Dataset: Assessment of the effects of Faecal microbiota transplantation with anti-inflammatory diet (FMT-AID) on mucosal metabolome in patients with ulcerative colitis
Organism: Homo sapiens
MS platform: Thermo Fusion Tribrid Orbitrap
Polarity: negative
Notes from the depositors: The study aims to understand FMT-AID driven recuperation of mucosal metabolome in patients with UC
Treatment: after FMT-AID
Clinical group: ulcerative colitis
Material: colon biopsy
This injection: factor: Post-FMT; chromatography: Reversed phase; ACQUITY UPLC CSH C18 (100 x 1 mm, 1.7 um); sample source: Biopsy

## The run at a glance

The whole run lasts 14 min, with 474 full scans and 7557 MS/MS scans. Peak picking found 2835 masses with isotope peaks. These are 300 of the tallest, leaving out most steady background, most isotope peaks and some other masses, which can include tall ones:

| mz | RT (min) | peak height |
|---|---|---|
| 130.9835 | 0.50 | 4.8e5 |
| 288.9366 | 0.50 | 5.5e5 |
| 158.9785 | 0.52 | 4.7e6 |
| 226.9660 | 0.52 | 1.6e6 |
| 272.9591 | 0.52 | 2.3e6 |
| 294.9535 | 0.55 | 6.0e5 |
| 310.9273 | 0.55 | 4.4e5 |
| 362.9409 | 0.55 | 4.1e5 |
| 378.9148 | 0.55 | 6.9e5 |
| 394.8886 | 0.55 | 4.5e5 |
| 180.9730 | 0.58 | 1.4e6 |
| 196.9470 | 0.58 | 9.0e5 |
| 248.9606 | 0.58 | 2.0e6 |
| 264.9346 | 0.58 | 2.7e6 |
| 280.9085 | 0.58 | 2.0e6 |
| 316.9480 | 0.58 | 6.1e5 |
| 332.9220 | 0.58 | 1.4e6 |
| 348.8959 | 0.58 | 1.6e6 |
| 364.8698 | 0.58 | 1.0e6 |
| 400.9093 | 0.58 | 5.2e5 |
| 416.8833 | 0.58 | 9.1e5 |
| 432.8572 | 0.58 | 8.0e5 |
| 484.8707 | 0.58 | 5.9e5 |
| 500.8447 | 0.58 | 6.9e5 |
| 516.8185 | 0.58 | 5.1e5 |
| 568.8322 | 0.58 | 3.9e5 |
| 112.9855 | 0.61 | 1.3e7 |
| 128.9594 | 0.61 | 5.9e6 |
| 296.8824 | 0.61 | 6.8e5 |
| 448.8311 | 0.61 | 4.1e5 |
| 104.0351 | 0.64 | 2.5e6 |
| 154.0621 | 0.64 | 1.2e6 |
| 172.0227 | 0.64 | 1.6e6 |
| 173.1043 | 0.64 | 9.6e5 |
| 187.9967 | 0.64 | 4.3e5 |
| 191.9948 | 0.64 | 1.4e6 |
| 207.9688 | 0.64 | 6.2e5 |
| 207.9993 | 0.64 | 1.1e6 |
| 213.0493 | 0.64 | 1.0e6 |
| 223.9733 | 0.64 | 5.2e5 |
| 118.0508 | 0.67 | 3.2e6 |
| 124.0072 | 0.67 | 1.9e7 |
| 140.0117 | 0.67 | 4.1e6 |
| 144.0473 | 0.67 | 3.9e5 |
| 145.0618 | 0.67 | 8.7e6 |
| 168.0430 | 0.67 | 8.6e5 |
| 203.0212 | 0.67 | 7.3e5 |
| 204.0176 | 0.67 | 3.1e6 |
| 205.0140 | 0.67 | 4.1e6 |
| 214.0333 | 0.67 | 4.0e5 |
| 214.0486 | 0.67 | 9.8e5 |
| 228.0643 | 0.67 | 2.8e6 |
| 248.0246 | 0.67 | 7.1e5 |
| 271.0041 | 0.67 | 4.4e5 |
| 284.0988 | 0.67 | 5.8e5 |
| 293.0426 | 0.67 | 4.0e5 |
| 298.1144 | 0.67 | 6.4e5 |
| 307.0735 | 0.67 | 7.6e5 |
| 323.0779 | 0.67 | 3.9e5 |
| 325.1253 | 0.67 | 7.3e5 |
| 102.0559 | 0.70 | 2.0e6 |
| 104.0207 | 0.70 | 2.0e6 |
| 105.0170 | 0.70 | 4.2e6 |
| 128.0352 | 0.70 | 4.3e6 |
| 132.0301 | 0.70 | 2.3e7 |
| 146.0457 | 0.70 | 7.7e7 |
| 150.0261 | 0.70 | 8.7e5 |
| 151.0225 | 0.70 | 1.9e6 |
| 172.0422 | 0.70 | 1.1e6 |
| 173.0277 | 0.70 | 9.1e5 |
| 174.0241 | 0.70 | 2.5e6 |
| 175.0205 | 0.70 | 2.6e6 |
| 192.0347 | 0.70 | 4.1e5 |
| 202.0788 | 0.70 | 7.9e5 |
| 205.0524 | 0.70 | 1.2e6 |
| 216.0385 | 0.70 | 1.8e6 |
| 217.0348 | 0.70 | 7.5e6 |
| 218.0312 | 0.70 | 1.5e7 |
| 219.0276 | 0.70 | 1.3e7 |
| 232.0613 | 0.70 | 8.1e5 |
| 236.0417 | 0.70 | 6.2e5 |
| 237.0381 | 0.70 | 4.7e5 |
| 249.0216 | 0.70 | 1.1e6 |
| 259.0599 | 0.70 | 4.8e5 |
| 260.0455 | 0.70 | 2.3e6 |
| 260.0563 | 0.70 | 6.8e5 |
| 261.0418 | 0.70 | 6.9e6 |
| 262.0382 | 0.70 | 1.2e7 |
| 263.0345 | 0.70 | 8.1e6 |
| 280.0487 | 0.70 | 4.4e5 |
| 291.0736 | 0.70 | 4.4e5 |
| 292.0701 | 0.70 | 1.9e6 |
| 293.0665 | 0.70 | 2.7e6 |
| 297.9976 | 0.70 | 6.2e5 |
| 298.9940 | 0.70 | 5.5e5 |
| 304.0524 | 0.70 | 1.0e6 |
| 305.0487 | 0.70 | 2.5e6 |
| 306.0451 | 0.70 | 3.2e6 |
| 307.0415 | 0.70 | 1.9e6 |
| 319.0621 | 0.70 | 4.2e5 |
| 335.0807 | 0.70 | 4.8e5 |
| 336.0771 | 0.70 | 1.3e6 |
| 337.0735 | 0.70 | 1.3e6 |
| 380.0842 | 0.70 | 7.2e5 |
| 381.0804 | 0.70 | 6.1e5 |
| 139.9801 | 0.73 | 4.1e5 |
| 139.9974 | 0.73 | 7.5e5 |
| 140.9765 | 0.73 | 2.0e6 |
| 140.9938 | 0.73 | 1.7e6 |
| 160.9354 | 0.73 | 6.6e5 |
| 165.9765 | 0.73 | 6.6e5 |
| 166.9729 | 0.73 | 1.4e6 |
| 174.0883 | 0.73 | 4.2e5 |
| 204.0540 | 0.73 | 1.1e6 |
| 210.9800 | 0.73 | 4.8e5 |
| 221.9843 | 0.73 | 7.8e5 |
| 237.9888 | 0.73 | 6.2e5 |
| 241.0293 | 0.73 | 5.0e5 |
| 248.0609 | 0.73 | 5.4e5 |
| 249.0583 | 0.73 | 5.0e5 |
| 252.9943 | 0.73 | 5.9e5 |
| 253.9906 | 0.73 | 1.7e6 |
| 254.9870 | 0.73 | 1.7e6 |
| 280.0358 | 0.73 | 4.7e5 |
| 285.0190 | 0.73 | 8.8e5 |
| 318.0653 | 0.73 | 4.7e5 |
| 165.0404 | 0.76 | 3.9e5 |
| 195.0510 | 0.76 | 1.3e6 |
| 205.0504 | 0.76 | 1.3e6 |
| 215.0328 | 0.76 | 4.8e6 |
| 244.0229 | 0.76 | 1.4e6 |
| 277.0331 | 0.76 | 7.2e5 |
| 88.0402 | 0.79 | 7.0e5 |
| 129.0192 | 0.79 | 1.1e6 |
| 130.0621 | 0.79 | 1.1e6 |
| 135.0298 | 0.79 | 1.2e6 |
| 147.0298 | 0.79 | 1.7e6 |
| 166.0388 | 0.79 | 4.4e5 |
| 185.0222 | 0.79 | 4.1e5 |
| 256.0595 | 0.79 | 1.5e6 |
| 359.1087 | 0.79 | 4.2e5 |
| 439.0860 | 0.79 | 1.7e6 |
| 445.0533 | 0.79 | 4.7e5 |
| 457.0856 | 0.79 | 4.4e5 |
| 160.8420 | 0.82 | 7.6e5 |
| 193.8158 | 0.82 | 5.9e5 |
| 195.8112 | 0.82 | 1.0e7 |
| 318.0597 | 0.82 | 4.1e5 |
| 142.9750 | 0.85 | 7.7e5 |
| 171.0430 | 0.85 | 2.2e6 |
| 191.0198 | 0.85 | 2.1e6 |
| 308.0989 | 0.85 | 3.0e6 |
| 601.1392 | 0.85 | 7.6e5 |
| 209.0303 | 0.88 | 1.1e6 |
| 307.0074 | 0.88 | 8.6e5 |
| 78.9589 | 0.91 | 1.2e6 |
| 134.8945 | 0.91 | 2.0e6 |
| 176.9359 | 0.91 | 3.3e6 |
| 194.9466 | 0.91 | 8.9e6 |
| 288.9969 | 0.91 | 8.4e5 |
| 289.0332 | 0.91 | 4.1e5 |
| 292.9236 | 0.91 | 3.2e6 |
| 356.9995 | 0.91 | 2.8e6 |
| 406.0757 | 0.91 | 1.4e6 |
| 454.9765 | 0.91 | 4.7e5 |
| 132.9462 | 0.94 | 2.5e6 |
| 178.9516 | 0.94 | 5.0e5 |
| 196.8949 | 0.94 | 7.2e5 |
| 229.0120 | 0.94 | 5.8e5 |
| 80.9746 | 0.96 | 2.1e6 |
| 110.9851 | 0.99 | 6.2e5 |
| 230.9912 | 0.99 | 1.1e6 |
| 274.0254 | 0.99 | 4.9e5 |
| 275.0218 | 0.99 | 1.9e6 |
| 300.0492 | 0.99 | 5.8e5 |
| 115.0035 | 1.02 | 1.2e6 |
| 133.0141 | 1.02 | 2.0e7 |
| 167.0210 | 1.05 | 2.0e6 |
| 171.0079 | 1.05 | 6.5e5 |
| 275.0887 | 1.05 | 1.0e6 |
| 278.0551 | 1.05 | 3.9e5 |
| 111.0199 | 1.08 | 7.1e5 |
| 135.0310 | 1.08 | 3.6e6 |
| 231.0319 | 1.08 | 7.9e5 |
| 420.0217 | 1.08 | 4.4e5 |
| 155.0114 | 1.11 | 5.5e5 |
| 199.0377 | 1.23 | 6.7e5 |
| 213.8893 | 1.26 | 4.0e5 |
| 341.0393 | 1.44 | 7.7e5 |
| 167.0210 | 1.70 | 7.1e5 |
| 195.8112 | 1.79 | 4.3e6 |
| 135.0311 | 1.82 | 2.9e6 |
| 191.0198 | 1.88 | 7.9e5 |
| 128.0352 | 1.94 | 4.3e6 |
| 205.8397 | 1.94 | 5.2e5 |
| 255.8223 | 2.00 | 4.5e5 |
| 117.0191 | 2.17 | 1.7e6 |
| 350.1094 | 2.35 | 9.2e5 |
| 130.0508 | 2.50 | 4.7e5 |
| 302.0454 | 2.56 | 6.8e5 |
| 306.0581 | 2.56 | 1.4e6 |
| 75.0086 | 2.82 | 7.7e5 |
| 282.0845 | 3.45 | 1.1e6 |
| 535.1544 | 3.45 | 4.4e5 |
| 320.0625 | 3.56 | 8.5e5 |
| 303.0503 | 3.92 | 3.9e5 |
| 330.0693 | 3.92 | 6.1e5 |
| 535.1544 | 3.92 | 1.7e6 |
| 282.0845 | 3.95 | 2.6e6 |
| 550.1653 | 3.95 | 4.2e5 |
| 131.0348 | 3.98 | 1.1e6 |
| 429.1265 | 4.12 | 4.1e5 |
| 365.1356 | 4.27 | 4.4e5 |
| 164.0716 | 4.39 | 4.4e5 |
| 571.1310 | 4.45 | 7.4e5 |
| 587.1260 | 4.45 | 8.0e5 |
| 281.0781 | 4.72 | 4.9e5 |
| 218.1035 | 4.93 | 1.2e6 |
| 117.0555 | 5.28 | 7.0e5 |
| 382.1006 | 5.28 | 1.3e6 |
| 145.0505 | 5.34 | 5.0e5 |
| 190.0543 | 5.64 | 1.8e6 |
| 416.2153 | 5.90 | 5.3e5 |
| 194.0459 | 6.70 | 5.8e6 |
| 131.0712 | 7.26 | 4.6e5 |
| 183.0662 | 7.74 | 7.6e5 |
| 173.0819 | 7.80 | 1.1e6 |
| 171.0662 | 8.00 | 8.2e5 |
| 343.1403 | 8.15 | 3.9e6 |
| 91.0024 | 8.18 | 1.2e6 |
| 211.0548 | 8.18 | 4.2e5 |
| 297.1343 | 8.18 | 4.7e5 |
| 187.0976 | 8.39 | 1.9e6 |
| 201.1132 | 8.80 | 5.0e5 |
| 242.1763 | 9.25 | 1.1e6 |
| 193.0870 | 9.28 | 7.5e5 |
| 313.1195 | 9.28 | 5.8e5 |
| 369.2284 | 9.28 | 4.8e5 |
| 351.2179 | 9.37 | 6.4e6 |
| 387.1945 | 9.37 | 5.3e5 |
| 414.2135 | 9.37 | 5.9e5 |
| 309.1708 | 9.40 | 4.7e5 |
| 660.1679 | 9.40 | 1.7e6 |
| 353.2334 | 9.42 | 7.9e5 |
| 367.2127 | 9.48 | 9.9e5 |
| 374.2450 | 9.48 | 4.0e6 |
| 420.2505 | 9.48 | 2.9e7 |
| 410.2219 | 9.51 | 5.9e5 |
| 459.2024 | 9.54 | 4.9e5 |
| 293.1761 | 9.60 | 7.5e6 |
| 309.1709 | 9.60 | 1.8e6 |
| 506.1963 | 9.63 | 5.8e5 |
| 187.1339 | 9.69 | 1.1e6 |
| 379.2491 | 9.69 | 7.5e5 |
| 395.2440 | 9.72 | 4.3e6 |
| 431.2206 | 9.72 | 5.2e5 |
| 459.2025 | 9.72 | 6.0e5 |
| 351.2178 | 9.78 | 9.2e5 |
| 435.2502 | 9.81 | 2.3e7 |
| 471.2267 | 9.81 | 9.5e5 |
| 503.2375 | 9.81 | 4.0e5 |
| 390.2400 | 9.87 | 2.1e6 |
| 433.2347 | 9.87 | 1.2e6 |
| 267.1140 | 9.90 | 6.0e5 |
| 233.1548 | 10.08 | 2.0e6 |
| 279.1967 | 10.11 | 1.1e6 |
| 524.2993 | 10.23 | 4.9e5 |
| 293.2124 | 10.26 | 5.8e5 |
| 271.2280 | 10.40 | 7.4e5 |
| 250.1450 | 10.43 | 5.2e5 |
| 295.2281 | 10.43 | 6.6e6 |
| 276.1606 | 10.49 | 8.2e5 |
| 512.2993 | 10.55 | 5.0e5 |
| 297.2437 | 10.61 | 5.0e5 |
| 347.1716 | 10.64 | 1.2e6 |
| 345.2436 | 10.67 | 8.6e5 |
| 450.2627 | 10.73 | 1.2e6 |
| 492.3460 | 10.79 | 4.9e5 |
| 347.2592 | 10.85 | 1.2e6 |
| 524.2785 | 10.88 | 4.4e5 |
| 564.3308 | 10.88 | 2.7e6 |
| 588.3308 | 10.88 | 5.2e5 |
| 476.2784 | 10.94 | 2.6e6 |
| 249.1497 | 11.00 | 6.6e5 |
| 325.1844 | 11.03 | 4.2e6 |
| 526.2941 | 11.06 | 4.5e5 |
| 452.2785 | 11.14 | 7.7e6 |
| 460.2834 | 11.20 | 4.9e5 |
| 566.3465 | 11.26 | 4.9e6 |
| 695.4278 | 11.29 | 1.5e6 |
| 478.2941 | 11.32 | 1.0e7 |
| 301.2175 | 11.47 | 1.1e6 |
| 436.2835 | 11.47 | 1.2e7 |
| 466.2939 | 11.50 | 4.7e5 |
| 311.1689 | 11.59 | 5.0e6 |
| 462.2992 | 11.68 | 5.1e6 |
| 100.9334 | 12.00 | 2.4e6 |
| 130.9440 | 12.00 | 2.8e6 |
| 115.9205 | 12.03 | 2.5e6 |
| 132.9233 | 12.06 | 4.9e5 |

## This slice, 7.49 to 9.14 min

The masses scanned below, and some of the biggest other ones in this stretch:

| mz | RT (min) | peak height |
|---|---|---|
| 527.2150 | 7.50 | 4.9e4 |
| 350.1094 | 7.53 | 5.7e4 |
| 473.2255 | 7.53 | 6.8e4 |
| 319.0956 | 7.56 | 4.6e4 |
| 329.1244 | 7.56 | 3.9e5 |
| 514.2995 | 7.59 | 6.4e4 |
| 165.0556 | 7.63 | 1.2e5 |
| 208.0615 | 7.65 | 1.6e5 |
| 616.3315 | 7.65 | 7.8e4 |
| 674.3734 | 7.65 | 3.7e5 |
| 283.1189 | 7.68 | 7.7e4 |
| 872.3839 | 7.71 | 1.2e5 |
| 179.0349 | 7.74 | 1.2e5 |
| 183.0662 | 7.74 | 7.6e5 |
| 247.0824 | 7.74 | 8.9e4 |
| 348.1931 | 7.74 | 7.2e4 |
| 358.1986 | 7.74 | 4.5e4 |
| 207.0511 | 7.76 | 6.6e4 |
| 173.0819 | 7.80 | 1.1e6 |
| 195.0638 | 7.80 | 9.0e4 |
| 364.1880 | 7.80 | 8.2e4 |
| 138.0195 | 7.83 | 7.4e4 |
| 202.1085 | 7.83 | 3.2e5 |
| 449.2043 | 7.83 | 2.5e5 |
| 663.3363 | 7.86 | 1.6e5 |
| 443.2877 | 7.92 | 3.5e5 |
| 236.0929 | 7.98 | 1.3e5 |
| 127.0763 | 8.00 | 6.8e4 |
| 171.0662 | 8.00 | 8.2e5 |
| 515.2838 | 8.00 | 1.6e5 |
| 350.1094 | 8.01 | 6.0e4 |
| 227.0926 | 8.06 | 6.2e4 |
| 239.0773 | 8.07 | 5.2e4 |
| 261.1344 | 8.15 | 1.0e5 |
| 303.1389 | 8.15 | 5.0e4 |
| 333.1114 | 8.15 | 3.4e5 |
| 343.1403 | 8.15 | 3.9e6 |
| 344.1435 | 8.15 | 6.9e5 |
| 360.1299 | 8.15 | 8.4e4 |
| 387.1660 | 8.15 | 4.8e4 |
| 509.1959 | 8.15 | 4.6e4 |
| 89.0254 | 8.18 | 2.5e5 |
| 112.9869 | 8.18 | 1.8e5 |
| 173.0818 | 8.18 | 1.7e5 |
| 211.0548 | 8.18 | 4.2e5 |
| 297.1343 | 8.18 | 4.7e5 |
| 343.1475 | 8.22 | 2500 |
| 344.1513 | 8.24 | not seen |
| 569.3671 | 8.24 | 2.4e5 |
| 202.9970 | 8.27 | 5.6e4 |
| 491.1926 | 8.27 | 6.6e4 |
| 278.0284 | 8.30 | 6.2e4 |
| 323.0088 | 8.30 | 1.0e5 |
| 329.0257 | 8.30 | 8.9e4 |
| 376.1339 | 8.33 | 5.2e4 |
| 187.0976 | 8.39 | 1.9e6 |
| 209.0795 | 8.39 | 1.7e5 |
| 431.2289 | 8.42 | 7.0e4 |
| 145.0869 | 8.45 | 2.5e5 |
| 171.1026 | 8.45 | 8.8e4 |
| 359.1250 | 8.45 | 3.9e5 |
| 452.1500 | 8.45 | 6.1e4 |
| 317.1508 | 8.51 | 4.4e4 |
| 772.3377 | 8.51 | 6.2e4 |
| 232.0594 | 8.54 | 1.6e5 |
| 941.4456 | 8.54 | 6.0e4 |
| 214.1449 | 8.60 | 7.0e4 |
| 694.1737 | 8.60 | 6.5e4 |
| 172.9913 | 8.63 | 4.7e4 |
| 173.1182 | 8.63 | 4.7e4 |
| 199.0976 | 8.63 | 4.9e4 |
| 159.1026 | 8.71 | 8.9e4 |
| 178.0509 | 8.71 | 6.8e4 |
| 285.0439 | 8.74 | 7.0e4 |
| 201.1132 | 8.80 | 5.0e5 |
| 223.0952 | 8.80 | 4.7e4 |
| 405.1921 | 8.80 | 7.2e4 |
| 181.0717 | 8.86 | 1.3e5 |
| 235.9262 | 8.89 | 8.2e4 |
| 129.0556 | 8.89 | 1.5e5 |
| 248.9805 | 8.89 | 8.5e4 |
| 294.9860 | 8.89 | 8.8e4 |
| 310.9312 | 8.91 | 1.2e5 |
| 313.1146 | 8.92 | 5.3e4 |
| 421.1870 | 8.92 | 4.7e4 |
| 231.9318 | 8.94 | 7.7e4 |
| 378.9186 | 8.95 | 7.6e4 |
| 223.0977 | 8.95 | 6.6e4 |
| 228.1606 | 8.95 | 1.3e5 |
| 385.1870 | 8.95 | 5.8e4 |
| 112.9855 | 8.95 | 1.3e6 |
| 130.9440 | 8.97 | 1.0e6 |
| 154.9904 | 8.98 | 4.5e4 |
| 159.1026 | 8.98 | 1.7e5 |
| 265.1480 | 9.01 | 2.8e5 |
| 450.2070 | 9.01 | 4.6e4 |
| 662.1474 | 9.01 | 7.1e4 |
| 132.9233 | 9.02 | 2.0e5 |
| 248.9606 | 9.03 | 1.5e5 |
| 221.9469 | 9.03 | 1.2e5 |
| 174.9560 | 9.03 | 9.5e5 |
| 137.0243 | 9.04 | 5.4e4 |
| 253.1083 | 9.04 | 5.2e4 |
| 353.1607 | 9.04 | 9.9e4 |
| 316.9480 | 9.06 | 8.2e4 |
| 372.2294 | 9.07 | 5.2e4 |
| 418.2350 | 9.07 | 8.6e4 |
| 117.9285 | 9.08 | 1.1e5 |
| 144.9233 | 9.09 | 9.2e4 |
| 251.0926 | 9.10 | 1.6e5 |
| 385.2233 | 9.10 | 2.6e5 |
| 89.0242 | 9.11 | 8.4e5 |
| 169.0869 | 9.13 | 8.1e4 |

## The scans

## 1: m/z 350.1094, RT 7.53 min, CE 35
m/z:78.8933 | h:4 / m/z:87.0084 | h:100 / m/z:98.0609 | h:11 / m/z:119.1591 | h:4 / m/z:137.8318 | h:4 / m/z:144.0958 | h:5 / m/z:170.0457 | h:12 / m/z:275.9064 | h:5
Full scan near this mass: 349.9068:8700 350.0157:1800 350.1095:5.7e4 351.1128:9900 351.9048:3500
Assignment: Ion C13H20NO10-, likely [M-H]- of C13H21NO10; structure open. Estimated probability 0.93. Likely class: Organooxygen compounds.
Chance of each structure for C13H21NO10 [M-H]-:
- N-Acetyl-9-O-acetylneuraminic acid, CC(=O)NC1C(O)CC(O)(C(=O)O)OC1C(O)C(O)COC(C)=O 49%
- 7-O-Acetyl-N-acetylneuraminic acid, CC(=O)NC1C(O)CC(O)(C(=O)O)OC1C(OC(C)=O)C(O)CO 11%
- CC(=O)NC1C(OC(C)=O)CC(O)(C(=O)O)OC1C(O)C(O)CO 6%
- CC(=O)NC1C(O)CC(O)(C(=O)O)OC1C(O)C(CO)OC(C)=O 4%
- something else 30%
Annotated peaks:
- 87.0084 C3H3O3-
- 98.0609 C5H8NO-
- 170.0457 C7H8NO4-

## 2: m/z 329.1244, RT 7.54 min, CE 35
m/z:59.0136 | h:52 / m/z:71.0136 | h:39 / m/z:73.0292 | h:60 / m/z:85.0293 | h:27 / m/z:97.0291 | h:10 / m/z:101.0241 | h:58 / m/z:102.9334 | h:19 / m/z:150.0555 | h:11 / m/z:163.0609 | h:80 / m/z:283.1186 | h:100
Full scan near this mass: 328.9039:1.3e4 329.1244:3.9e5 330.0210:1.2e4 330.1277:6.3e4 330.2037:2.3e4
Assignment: The ion is C15H21O8-. Estimated probability 1.00.
Annotated peaks:
- 59.0136 C2H3O2-
- 71.0136 C3H3O2-
- 73.0292 C3H5O2-
- 85.0293 C4H5O2-
- 97.0291 C5H5O2-
- 101.0241 C4H5O3-
- 163.0609 C6H11O5-
- 283.1186 C14H19O6- (loss of CH2O2)

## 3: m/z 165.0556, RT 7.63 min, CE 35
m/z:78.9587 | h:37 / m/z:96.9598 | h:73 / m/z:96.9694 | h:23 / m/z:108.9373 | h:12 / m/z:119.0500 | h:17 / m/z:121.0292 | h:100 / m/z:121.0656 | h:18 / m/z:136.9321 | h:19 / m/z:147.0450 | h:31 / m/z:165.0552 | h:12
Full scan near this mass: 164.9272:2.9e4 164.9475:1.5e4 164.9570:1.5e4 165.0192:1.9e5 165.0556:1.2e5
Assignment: The ion is C9H9O3-. Estimated probability 1.00.
Annotated peaks:
- 119.0500 C8H7O- (loss of CH2O2)
- 121.0292 C7H5O2- (loss of C2H4O)
- 121.0656 C8H9O- (loss of CO2)
- 147.0450 C9H7O2- (loss of H2O)
- 165.0552 precursor

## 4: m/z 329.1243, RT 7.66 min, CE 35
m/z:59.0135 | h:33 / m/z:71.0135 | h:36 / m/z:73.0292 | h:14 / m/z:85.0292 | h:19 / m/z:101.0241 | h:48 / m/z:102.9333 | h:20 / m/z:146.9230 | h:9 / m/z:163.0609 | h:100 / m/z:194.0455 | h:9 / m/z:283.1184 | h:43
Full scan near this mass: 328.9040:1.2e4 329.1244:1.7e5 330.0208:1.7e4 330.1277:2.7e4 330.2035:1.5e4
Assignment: The ion is C15H21O8-. Estimated probability 1.00.
Annotated peaks:
- 59.0135 C2H3O2-
- 71.0135 C3H3O2-
- 73.0292 C3H5O2-
- 85.0292 C4H5O2-
- 101.0241 C4H5O3-
- 163.0609 C6H11O5-
- 283.1184 C14H19O6- (loss of CH2O2)

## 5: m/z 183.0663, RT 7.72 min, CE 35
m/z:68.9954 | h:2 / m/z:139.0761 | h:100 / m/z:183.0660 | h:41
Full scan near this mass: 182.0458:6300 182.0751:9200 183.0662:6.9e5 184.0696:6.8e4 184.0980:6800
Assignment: Ion C9H11O4-, likely [M-H]- of C9H12O4; structure open. Estimated probability 0.99.
Chance of each structure for C9H12O4 [M-H]-:
- bicyclo[2.2.1]heptane-2,3-dicarboxylic acid, O=C(O)C1C2CCC(C2)C1C(=O)O 21%
- 1-methylcyclohex-4-ene-1,2-dicarboxylic acid, CC1(C(=O)O)CC=CCC1C(=O)O 3%
- something else 76%
Annotated peaks:
- 139.0761 C8H11O2- (loss of CO2)
- 183.0660 precursor

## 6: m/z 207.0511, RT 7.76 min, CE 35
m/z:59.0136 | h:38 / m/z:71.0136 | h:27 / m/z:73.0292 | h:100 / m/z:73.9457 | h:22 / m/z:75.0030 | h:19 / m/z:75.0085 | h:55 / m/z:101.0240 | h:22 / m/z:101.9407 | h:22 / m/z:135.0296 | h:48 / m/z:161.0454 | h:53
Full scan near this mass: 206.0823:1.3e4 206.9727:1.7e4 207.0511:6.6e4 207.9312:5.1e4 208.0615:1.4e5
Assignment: The ion is C7H11O7-. Estimated probability 0.99.
Annotated peaks:
- 59.0136 C2H3O2-
- 71.0136 C3H3O2-
- 73.0292 C3H5O2-
- 75.0085 C2H3O3-
- 101.0240 C4H5O3-
- 135.0296 C4H7O5- (loss of C3H4O2)
- 161.0454 C6H9O5- (loss of CH2O2)

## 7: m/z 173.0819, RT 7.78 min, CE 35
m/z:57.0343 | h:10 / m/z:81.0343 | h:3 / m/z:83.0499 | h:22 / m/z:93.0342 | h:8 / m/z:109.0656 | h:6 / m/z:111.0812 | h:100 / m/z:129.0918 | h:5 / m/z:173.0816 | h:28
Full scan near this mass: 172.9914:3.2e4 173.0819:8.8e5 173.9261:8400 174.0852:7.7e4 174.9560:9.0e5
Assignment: Suberic acid, C8H14O4, [M-H]-, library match (level 2). SMILES O=C(O)CCCCCCC(=O)O. Class: Lipids and lipid-like molecules > Fatty Acyls.
Annotated peaks:
- 57.0343 C3H5O-
- 81.0343 C5H5O- (loss of C3H8O3)
- 83.0499 C5H7O- (loss of C3H6O3)
- 109.0656 C7H9O- (loss of CH2O2 + H2O)
- 111.0812 C7H11O- (loss of CH2O3)
- 129.0918 C7H13O2- (loss of CO2)
- 173.0816 precursor

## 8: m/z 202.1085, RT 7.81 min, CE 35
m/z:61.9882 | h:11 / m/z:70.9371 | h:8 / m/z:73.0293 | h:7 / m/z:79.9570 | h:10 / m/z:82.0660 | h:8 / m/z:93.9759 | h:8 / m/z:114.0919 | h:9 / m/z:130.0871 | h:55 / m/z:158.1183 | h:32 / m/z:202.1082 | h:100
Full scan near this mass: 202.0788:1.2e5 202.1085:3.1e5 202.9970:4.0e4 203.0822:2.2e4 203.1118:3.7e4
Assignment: The ion is C9H16NO4-. Estimated probability 1.00. Likely class: Carboxylic acids and derivatives.
Annotated peaks:
- 73.0293 C3H5O2-
- 82.0660 C5H8N-
- 114.0919 C6H12NO- (loss of C3H4O3)
- 130.0871 C6H12NO2- (loss of C3H4O2)
- 158.1183 C8H16NO2- (loss of CO2)
- 202.1082 precursor

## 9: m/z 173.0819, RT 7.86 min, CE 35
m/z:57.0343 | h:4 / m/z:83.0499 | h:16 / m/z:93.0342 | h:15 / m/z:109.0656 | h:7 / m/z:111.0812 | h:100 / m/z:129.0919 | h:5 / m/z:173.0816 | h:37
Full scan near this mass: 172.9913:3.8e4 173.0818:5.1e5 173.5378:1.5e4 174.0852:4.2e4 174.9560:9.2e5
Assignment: [M-H]-, C8H14O4, O=C(O)CCCCCCC(=O)O, Suberic acid [level 2]. (Fatty Acyls).
Annotated peaks:
- 57.0343 C3H5O-
- 83.0499 C5H7O- (loss of C3H6O3)
- 109.0656 C7H9O- (loss of CH2O2 + H2O)
- 111.0812 C7H11O- (loss of CH2O3)
- 129.0919 C7H13O2- (loss of CO2)
- 173.0816 precursor

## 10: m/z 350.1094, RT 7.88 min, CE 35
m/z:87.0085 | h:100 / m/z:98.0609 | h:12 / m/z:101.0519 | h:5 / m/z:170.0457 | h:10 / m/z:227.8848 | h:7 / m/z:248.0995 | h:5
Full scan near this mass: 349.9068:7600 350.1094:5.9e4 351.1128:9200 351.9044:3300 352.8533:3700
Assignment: Ion C13H20NO10-, likely [M-H]- of C13H21NO10; structure open. Estimated probability 0.94. Likely class: Organooxygen compounds.
Chance of each structure for C13H21NO10 [M-H]-:
- N-Acetyl-9-O-acetylneuraminic acid, CC(=O)NC1C(O)CC(O)(C(=O)O)OC1C(O)C(O)COC(C)=O 49%
- 7-O-Acetyl-N-acetylneuraminic acid, CC(=O)NC1C(O)CC(O)(C(=O)O)OC1C(OC(C)=O)C(O)CO 11%
- CC(=O)NC1C(OC(C)=O)CC(O)(C(=O)O)OC1C(O)C(O)CO 6%
- CC(=O)NC1C(O)CC(O)(C(=O)O)OC1C(O)C(CO)OC(C)=O 4%
- something else 30%
Annotated peaks:
- 87.0085 C3H3O3-
- 98.0609 C5H8NO-
- 170.0457 C7H8NO4-

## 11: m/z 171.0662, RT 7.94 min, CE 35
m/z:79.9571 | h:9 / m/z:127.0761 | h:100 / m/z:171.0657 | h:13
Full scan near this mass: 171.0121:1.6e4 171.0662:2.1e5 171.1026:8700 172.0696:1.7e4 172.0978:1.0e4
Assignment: Ion C8H11O4-, likely [M-H]- of C8H12O4; structure open. Estimated probability 0.99.
Annotated peaks:
- 127.0761 C7H11O2- (loss of CO2)
- 171.0657 precursor

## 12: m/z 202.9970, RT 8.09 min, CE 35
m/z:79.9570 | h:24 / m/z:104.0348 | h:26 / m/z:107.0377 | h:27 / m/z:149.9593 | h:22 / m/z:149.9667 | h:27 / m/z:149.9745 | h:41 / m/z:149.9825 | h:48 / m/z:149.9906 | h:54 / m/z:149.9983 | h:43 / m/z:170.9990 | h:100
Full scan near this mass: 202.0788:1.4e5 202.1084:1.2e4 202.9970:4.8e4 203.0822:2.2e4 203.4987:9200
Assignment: No confident formula. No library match. The spectrum may be mixed.

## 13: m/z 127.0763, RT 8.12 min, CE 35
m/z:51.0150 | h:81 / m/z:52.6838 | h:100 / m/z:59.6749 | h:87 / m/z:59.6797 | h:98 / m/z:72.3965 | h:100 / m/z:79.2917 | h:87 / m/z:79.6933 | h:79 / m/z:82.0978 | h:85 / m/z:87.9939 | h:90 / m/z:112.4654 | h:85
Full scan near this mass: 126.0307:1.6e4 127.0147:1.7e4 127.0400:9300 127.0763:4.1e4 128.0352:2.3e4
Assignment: Comes out with scan 11, whose fragments include this mass, so it may be a piece formed before the scan. From this scan alone: Tentative composition C7H11O2-. This scan alone may not settle the call. Some main peaks are unassigned, so the spectrum may be mixed.

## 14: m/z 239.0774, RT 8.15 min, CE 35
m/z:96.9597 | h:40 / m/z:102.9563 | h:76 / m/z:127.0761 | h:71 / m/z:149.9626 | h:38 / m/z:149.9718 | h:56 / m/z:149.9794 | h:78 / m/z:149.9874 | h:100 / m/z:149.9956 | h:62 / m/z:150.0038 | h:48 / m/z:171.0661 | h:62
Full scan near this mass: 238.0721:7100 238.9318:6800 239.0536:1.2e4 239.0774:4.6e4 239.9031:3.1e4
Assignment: Tentative composition C8H15O8-. This scan alone may not settle the call. Some main peaks are unassigned, so the spectrum may be mixed.

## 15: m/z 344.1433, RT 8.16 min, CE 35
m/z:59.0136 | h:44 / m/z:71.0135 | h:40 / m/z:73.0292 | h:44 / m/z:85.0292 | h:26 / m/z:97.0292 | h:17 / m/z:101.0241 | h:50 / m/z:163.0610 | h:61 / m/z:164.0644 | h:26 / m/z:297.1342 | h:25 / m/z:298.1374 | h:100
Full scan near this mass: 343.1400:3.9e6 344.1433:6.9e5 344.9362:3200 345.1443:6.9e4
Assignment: The ion is C16H23O8-. The selected precursor is its M+1 isotope peak. Estimated probability 0.98.

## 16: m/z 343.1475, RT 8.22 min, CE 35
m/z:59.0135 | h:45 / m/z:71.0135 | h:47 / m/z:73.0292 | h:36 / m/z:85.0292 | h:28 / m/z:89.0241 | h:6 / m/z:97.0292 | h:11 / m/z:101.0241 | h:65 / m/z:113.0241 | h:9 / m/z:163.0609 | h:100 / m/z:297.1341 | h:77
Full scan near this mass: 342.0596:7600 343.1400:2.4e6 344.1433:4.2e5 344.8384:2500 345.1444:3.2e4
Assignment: No confident formula. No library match. The spectrum may be mixed.

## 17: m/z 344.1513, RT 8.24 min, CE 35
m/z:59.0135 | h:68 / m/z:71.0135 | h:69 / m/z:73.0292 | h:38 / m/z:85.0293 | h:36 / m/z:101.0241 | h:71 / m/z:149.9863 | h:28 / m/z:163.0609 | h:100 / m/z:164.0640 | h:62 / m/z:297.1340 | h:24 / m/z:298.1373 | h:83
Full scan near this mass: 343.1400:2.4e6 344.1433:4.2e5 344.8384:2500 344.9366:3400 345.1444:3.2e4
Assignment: No confident formula. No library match.

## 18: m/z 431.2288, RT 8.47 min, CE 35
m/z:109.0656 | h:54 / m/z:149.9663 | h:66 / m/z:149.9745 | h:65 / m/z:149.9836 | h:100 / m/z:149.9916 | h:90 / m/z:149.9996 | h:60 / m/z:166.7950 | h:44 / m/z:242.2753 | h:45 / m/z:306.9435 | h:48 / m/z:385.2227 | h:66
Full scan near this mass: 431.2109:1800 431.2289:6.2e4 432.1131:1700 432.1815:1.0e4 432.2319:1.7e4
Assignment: The ion is C21H35O9-. This scan alone may not settle the call. Some main peaks are unassigned, so the spectrum may be mixed.

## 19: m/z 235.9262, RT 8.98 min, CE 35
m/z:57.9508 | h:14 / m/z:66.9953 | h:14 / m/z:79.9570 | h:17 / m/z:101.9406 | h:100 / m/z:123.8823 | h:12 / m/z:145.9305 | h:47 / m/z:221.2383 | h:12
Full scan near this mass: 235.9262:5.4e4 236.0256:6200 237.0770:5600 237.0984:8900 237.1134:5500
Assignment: Likely inorganic or metal-containing ion. Estimated probability 0.80.

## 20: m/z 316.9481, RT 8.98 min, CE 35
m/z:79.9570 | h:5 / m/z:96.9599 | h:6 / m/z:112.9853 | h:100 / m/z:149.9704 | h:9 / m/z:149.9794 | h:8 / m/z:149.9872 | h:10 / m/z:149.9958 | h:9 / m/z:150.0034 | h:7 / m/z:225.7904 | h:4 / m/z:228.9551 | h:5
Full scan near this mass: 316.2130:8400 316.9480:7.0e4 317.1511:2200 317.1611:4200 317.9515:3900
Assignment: Likely inorganic or metal-containing ion. Estimated probability 0.80.

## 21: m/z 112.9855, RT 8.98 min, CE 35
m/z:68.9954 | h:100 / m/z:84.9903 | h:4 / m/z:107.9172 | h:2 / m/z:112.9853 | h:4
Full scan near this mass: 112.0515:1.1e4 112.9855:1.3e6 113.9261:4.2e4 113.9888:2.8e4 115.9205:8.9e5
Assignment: [M-H]- of C2HF3O2; best candidate, uncertain: Trifluoroacetic acid, O=C(O)C(F)(F)F. Estimated probability 0.53. Likely class: Carboxylic acids and derivatives.
Chance of each structure for C2HF3O2 [M-H]-:
- Trifluoroacetic acid, O=C(O)C(F)(F)F 53%
- 2,2-difluoro-2-hydroxyacetyl fluoride, O=C(F)C(O)(F)F 4%
- something else 43%
Annotated peaks:
- 68.9954 CF3- (loss of CO2)
- 112.9853 precursor

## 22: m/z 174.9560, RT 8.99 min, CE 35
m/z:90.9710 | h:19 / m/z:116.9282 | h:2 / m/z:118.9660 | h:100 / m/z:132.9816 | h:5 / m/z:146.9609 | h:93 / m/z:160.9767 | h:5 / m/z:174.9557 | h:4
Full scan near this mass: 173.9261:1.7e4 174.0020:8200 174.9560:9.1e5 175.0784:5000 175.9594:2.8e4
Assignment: Likely calcium adduct ion: CaC3H3O6-. Estimated probability 0.89.

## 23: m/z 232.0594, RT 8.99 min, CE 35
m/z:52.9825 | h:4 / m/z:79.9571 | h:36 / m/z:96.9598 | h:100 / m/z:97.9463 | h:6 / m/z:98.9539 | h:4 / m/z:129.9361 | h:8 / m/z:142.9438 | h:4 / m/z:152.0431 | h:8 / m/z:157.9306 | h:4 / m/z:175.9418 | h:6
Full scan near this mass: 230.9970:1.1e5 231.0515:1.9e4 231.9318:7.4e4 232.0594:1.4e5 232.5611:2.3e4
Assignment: Likely inorganic or metal-containing ion. Estimated probability 0.80.

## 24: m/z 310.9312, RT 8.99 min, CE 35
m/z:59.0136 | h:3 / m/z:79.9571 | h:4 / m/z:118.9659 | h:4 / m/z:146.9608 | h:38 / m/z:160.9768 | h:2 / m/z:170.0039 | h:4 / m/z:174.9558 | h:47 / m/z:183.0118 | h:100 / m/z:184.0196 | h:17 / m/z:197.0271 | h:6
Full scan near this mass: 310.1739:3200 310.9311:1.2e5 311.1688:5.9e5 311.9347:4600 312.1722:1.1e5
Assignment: Likely inorganic or metal-containing ion. This scan alone may not settle the call. Estimated probability 0.78. The spectrum may be mixed.

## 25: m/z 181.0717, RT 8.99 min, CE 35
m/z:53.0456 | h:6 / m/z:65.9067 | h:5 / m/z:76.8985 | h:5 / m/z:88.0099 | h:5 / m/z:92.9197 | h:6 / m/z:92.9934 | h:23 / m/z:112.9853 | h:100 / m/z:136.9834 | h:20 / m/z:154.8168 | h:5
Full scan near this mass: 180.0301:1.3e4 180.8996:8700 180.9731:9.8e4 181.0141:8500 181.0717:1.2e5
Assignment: Tentative composition C6H13O6-. Some main peaks are unassigned, so the spectrum may be mixed. The spectrum may be mixed.

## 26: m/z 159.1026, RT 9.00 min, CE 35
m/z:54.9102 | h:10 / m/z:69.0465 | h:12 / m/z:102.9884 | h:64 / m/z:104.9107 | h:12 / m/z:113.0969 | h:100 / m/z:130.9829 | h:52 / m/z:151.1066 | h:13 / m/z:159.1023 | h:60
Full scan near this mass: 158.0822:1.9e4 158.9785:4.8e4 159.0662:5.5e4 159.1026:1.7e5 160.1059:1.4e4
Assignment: Tentative composition C8H15O3-.

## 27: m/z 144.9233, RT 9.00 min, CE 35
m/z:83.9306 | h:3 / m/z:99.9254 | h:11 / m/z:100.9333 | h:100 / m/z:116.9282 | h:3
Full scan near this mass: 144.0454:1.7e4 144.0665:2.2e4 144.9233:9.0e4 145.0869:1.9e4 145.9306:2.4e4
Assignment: Likely inorganic or metal-containing ion. Estimated probability 0.80.

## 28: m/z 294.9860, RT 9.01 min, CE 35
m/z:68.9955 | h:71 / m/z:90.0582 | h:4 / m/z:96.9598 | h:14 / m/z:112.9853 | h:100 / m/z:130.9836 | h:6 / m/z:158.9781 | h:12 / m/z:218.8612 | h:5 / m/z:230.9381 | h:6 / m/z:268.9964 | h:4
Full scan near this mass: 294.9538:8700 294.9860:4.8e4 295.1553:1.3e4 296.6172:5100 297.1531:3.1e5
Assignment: Likely inorganic or metal-containing ion. Estimated probability 0.80.

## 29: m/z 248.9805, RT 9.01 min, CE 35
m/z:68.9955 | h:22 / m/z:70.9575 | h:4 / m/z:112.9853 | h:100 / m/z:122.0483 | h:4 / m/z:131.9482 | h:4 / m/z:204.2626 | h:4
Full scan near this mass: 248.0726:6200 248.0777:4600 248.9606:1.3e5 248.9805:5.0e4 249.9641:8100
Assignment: Likely inorganic or metal-containing ion. Estimated probability 0.65. The spectrum may be mixed.

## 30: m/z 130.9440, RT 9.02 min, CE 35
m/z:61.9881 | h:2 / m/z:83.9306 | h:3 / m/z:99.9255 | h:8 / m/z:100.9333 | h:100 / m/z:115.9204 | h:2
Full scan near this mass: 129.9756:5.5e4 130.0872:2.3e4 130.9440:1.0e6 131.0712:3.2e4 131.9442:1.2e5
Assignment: Likely inorganic or metal-containing ion. Estimated probability 0.80.

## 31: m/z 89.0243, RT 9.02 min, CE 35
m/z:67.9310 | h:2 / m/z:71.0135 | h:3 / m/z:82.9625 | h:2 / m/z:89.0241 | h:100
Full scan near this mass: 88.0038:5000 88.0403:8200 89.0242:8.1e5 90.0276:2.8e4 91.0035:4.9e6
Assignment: Tentative composition C3H5O3-.

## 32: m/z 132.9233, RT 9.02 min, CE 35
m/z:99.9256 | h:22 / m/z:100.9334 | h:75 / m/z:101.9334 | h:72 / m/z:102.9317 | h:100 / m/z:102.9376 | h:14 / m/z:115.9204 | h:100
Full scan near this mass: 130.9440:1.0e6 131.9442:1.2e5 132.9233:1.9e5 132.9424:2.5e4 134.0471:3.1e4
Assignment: Likely inorganic or metal-containing ion. Estimated probability 0.80.

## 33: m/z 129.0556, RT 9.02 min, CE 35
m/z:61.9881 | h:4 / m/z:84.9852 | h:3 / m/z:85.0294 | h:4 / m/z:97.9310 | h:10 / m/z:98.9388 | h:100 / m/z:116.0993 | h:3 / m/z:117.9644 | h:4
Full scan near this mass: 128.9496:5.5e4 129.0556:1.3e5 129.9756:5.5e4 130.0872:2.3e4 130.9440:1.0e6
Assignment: Tentative composition C6H9O3-. This scan alone may not settle the call. Some main peaks are unassigned, so the spectrum may be mixed.

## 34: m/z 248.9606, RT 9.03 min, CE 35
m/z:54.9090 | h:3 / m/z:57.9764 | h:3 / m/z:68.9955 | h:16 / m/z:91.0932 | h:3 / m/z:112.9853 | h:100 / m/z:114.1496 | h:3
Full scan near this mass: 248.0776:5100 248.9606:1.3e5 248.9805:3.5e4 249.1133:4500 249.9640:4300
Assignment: Likely inorganic or metal-containing ion. Estimated probability 0.65.

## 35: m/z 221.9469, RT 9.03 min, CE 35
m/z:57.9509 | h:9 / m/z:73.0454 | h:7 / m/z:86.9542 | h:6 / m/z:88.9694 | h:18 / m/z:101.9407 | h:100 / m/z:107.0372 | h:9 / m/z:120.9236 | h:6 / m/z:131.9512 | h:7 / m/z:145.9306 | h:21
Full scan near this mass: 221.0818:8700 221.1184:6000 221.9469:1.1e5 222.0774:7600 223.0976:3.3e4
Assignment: Likely inorganic or metal-containing ion. Estimated probability 0.80.

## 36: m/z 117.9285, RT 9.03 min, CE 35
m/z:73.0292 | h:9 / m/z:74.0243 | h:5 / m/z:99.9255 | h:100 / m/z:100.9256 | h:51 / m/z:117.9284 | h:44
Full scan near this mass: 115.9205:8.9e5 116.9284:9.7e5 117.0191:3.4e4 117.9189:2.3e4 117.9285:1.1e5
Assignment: Likely inorganic or metal-containing ion. Estimated probability 0.80.

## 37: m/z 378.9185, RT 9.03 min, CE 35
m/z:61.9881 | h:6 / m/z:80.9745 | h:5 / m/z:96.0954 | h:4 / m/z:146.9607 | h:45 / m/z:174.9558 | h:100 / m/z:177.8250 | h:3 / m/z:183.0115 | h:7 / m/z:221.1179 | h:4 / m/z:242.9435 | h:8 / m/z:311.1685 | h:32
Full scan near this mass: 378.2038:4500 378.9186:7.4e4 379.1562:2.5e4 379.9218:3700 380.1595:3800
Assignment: Likely inorganic or metal-containing ion. Estimated probability 0.80.

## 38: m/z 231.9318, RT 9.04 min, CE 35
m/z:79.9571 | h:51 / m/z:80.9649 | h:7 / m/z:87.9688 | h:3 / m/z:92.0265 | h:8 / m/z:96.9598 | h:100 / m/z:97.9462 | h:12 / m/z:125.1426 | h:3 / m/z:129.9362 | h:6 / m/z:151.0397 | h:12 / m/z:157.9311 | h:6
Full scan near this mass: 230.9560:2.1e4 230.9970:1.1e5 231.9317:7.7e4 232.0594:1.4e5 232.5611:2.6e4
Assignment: Likely inorganic or metal-containing ion. This scan alone may not settle the call. Estimated probability 0.78. The spectrum may be mixed.

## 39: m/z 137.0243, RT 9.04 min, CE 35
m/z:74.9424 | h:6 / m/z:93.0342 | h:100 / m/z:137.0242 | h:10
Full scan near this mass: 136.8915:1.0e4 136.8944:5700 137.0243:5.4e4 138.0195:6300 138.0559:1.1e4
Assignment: Ion C7H5O3-, likely [M-H]- of C7H6O3; structure open. This scan alone may not settle the call. Estimated probability 0.91.
Chance of each structure for C7H6O3 [M-H]-:
- Salicylic acid, O=C(O)c1ccccc1O 34%
- 4-Hydroxybenzoic acid, O=C(O)c1ccc(O)cc1 7%
- 3-(furan-3-yl)prop-2-enoic acid, O=C(O)C=Cc1ccoc1 3%
- something else 56%
Annotated peaks:
- 93.0342 C6H5O- (loss of CO2)
- 137.0242 precursor

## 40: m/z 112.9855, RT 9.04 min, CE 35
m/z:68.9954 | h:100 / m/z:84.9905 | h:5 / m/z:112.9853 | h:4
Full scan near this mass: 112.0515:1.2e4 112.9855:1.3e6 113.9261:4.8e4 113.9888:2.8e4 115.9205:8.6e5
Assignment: Likely Trifluoroacetic acid, O=C(O)C(F)(F)F (C2HF3O2, [M-H]-). Estimated probability 0.81.
Chance of each structure for C2HF3O2 [M-H]-:
- Trifluoroacetic acid, O=C(O)C(F)(F)F 81%
- something else 19%
Annotated peaks:
- 68.9954 CF3- (loss of CO2)
- 84.9905 CF3O- (loss of CO)
- 112.9853 precursor

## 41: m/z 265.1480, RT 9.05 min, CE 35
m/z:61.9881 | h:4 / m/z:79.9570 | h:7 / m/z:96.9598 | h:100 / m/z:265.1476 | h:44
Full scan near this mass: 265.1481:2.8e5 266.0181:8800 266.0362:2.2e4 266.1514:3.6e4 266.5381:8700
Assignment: [M-H]- of C12H26O4S; probably Dodecyl sulfate, CCCCCCCCCCCCOS(=O)(=O)O or a near isomer. Estimated probability 0.73. Likely class: Organic sulfuric acids and derivatives.
Annotated peaks:
- 96.9598 HO4S-
- 265.1476 precursor

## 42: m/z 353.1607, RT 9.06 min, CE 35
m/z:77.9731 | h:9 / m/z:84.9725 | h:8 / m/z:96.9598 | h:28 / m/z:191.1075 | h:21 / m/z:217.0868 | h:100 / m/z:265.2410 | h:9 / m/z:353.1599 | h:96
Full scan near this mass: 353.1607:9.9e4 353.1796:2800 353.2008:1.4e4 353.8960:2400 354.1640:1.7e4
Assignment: Tentative composition C18H25O7-. This scan alone may not settle the call. Estimated probability 0.72.
Annotated peaks:
- 191.1075 C12H15O2-
- 217.0868 C13H13O3-
- 353.1599 precursor

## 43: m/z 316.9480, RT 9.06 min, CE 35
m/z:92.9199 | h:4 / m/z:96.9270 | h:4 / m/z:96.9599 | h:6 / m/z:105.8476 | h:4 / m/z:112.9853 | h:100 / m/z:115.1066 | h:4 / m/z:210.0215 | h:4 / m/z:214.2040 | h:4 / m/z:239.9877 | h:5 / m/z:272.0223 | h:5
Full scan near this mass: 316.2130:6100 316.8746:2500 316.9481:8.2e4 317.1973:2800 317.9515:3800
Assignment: Likely inorganic or metal-containing ion. Estimated probability 0.80.

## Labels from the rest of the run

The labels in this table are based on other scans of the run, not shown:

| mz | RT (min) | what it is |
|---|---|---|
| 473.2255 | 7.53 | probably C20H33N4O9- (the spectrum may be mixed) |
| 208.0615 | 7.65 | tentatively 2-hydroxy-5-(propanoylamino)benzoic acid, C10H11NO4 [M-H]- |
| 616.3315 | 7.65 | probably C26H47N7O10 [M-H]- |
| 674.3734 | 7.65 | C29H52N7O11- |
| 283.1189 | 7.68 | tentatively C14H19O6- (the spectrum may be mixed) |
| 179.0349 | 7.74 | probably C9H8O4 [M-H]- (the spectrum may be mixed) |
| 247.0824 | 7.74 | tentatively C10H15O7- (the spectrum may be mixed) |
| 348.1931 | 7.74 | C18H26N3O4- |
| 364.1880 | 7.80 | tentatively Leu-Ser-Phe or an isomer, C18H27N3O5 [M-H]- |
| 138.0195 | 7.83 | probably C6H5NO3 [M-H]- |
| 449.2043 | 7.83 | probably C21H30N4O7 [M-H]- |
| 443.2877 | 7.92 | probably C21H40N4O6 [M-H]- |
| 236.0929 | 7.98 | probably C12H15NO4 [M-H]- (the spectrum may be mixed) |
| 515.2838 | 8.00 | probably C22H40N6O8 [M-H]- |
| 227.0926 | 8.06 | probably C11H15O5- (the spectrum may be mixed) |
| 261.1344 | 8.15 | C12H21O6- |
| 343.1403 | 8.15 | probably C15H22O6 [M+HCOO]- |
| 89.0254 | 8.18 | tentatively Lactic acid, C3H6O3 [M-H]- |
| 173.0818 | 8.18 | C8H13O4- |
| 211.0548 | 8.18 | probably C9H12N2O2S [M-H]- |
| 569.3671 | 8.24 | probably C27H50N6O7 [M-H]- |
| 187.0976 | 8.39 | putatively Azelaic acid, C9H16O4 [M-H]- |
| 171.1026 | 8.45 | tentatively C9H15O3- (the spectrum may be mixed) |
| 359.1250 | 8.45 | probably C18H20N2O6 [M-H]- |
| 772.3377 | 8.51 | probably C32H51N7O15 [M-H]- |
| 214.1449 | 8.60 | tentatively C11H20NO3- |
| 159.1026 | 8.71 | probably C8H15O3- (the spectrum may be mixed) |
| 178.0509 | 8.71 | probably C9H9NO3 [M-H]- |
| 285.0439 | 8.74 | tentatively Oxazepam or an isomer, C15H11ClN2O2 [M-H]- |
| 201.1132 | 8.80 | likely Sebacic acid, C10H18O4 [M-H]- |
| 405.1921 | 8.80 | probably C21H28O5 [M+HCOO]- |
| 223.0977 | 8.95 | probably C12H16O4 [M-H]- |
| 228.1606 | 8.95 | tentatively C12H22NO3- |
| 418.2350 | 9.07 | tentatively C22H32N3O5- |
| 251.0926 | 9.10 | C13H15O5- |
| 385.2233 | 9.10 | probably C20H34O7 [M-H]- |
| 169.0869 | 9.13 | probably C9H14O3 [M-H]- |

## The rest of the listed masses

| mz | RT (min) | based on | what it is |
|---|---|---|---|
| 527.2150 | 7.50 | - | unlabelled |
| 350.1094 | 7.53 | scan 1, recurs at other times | probably C13H21NO10 [M-H]- (perhaps background, or a peak's tail) |
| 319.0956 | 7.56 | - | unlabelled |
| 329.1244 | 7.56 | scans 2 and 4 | C15H21O8- |
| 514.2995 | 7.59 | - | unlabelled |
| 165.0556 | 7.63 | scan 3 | C9H9O3- |
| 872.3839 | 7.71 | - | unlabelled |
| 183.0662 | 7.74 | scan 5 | probably C9H12O4 [M-H]- |
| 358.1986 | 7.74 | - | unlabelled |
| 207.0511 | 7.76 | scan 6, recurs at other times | C7H11O7- (perhaps background, or a peak's tail) |
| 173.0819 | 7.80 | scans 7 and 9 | putatively Suberic acid, C8H14O4 [M-H]- |
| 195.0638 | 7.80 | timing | probably [M+Na-2H]- of the molecule that gives 173.0819 (putatively Suberic acid) |
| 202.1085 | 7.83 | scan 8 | C9H16NO4- |
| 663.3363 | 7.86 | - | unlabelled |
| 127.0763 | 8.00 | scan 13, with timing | C7H11O2-, probably an in-source fragment of the molecule that gives 171.0662 (C8H12O4) |
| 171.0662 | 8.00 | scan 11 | probably C8H12O4 [M-H]- |
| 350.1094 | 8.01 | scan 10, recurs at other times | probably C13H21NO10 [M-H]- (perhaps background, or a peak's tail) |
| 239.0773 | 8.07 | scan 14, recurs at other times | tentatively C8H15O8- (the spectrum may be mixed) (perhaps background, or a peak's tail) |
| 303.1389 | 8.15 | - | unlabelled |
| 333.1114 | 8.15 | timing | probably [M+Cl]- of the molecule that gives 343.1403 (C15H22O6) |
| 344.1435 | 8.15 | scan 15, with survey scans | probably an isotope peak of 343.1403 |
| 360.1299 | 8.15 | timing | probably [M+NO3]- of the molecule that gives 343.1403 (C15H22O6) |
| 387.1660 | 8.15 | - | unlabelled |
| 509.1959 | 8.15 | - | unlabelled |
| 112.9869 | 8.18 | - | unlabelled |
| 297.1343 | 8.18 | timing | probably [M-H]- of the molecule that gives 343.1403 (C15H22O6) |
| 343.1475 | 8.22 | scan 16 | unlabelled |
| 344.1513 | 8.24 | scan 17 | unlabelled |
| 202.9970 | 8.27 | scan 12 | unlabelled |
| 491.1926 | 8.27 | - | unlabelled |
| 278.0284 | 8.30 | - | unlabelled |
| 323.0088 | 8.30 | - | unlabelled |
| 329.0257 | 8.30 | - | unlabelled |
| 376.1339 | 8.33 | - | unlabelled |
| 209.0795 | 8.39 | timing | probably [M+Na-2H]- of the molecule that gives 187.0976 (putatively Azelaic acid) |
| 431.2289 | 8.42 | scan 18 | probably C21H35O9- (the spectrum may be mixed) |
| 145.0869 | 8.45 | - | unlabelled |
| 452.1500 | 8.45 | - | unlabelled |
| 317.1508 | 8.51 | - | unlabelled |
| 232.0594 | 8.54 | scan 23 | probably an inorganic or metal-containing ion |
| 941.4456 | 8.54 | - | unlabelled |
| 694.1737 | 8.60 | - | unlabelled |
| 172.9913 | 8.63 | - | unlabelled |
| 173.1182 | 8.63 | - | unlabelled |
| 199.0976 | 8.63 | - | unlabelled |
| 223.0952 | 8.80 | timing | probably [M+Na-2H]- of the molecule that gives 201.1132 (likely Sebacic acid) |
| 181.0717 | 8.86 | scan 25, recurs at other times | tentatively C6H13O6- (the spectrum may be mixed) (perhaps background, or a peak's tail) |
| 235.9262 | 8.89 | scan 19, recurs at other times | probably an inorganic or metal-containing ion (perhaps background, or a peak's tail) |
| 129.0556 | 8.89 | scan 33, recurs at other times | tentatively C6H9O3- (the spectrum may be mixed) (perhaps background, or a peak's tail) |
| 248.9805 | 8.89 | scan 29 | probably an inorganic or metal-containing ion |
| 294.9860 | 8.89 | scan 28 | probably an inorganic or metal-containing ion |
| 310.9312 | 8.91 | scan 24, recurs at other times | probably an inorganic or metal-containing ion (perhaps background, or a peak's tail) |
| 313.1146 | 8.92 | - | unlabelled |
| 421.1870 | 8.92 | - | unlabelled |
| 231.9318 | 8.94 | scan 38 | probably an inorganic or metal-containing ion |
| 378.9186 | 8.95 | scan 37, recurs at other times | probably an inorganic or metal-containing ion (perhaps background, or a peak's tail) |
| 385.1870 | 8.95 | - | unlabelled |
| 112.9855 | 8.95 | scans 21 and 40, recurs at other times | likely Trifluoroacetic acid, C2HF3O2 [M-H]-, usually a lab contaminant (perhaps background, or a peak's tail) |
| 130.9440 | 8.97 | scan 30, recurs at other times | probably an inorganic or metal-containing ion (perhaps background, or a peak's tail) |
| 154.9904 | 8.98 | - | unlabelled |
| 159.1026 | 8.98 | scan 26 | tentatively C8H15O3- |
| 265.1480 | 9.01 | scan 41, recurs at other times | likely Dodecyl sulfate or an isomer, C12H26O4S [M-H]-, usually a lab contaminant (perhaps background, or a peak's tail) |
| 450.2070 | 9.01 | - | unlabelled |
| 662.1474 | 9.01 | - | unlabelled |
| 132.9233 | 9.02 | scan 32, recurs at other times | probably an inorganic or metal-containing ion (perhaps background, or a peak's tail) |
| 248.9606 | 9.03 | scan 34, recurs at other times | probably an inorganic or metal-containing ion (perhaps background, or a peak's tail) |
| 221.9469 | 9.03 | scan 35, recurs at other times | probably an inorganic or metal-containing ion (perhaps background, or a peak's tail) |
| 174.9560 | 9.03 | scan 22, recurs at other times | probably a calcium adduct ion (perhaps background, or a peak's tail) |
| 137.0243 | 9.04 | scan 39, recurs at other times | probably C7H6O3 [M-H]- (perhaps background, or a peak's tail) |
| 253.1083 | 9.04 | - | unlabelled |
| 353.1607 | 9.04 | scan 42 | tentatively C18H25O7- |
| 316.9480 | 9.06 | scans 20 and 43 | probably an inorganic or metal-containing ion |
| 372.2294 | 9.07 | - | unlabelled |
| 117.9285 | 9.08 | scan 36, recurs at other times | probably an inorganic or metal-containing ion (perhaps background, or a peak's tail) |
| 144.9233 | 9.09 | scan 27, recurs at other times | probably an inorganic or metal-containing ion (perhaps background, or a peak's tail) |
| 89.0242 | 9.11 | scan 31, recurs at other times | tentatively C3H5O3- (perhaps background, or a peak's tail) |

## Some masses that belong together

- At 7.80 min, 2 masses probably come from one molecule, putatively Suberic acid (C8H14O4): 173.0819 [M-H]- and 195.0638 [M+Na-2H]-.
- At 8.00 min, 2 masses probably come from one molecule, C8H12O4: 171.0662 [M-H]- and 127.0763 fragment.
- At 8.15 min, 4 masses probably come from one molecule, C15H22O6: 343.1403 [M+HCOO]-, 297.1343 [M-H]-, 333.1114 [M+Cl]- and 360.1299 [M+NO3]-.
- At 8.39 min, 2 masses probably come from one molecule, putatively Azelaic acid (C9H16O4): 187.0976 [M-H]- and 209.0795 [M+Na-2H]-.
- At 8.80 min, 2 masses probably come from one molecule, likely Sebacic acid (C10H18O4): 201.1132 [M-H]- and 223.0952 [M+Na-2H]-.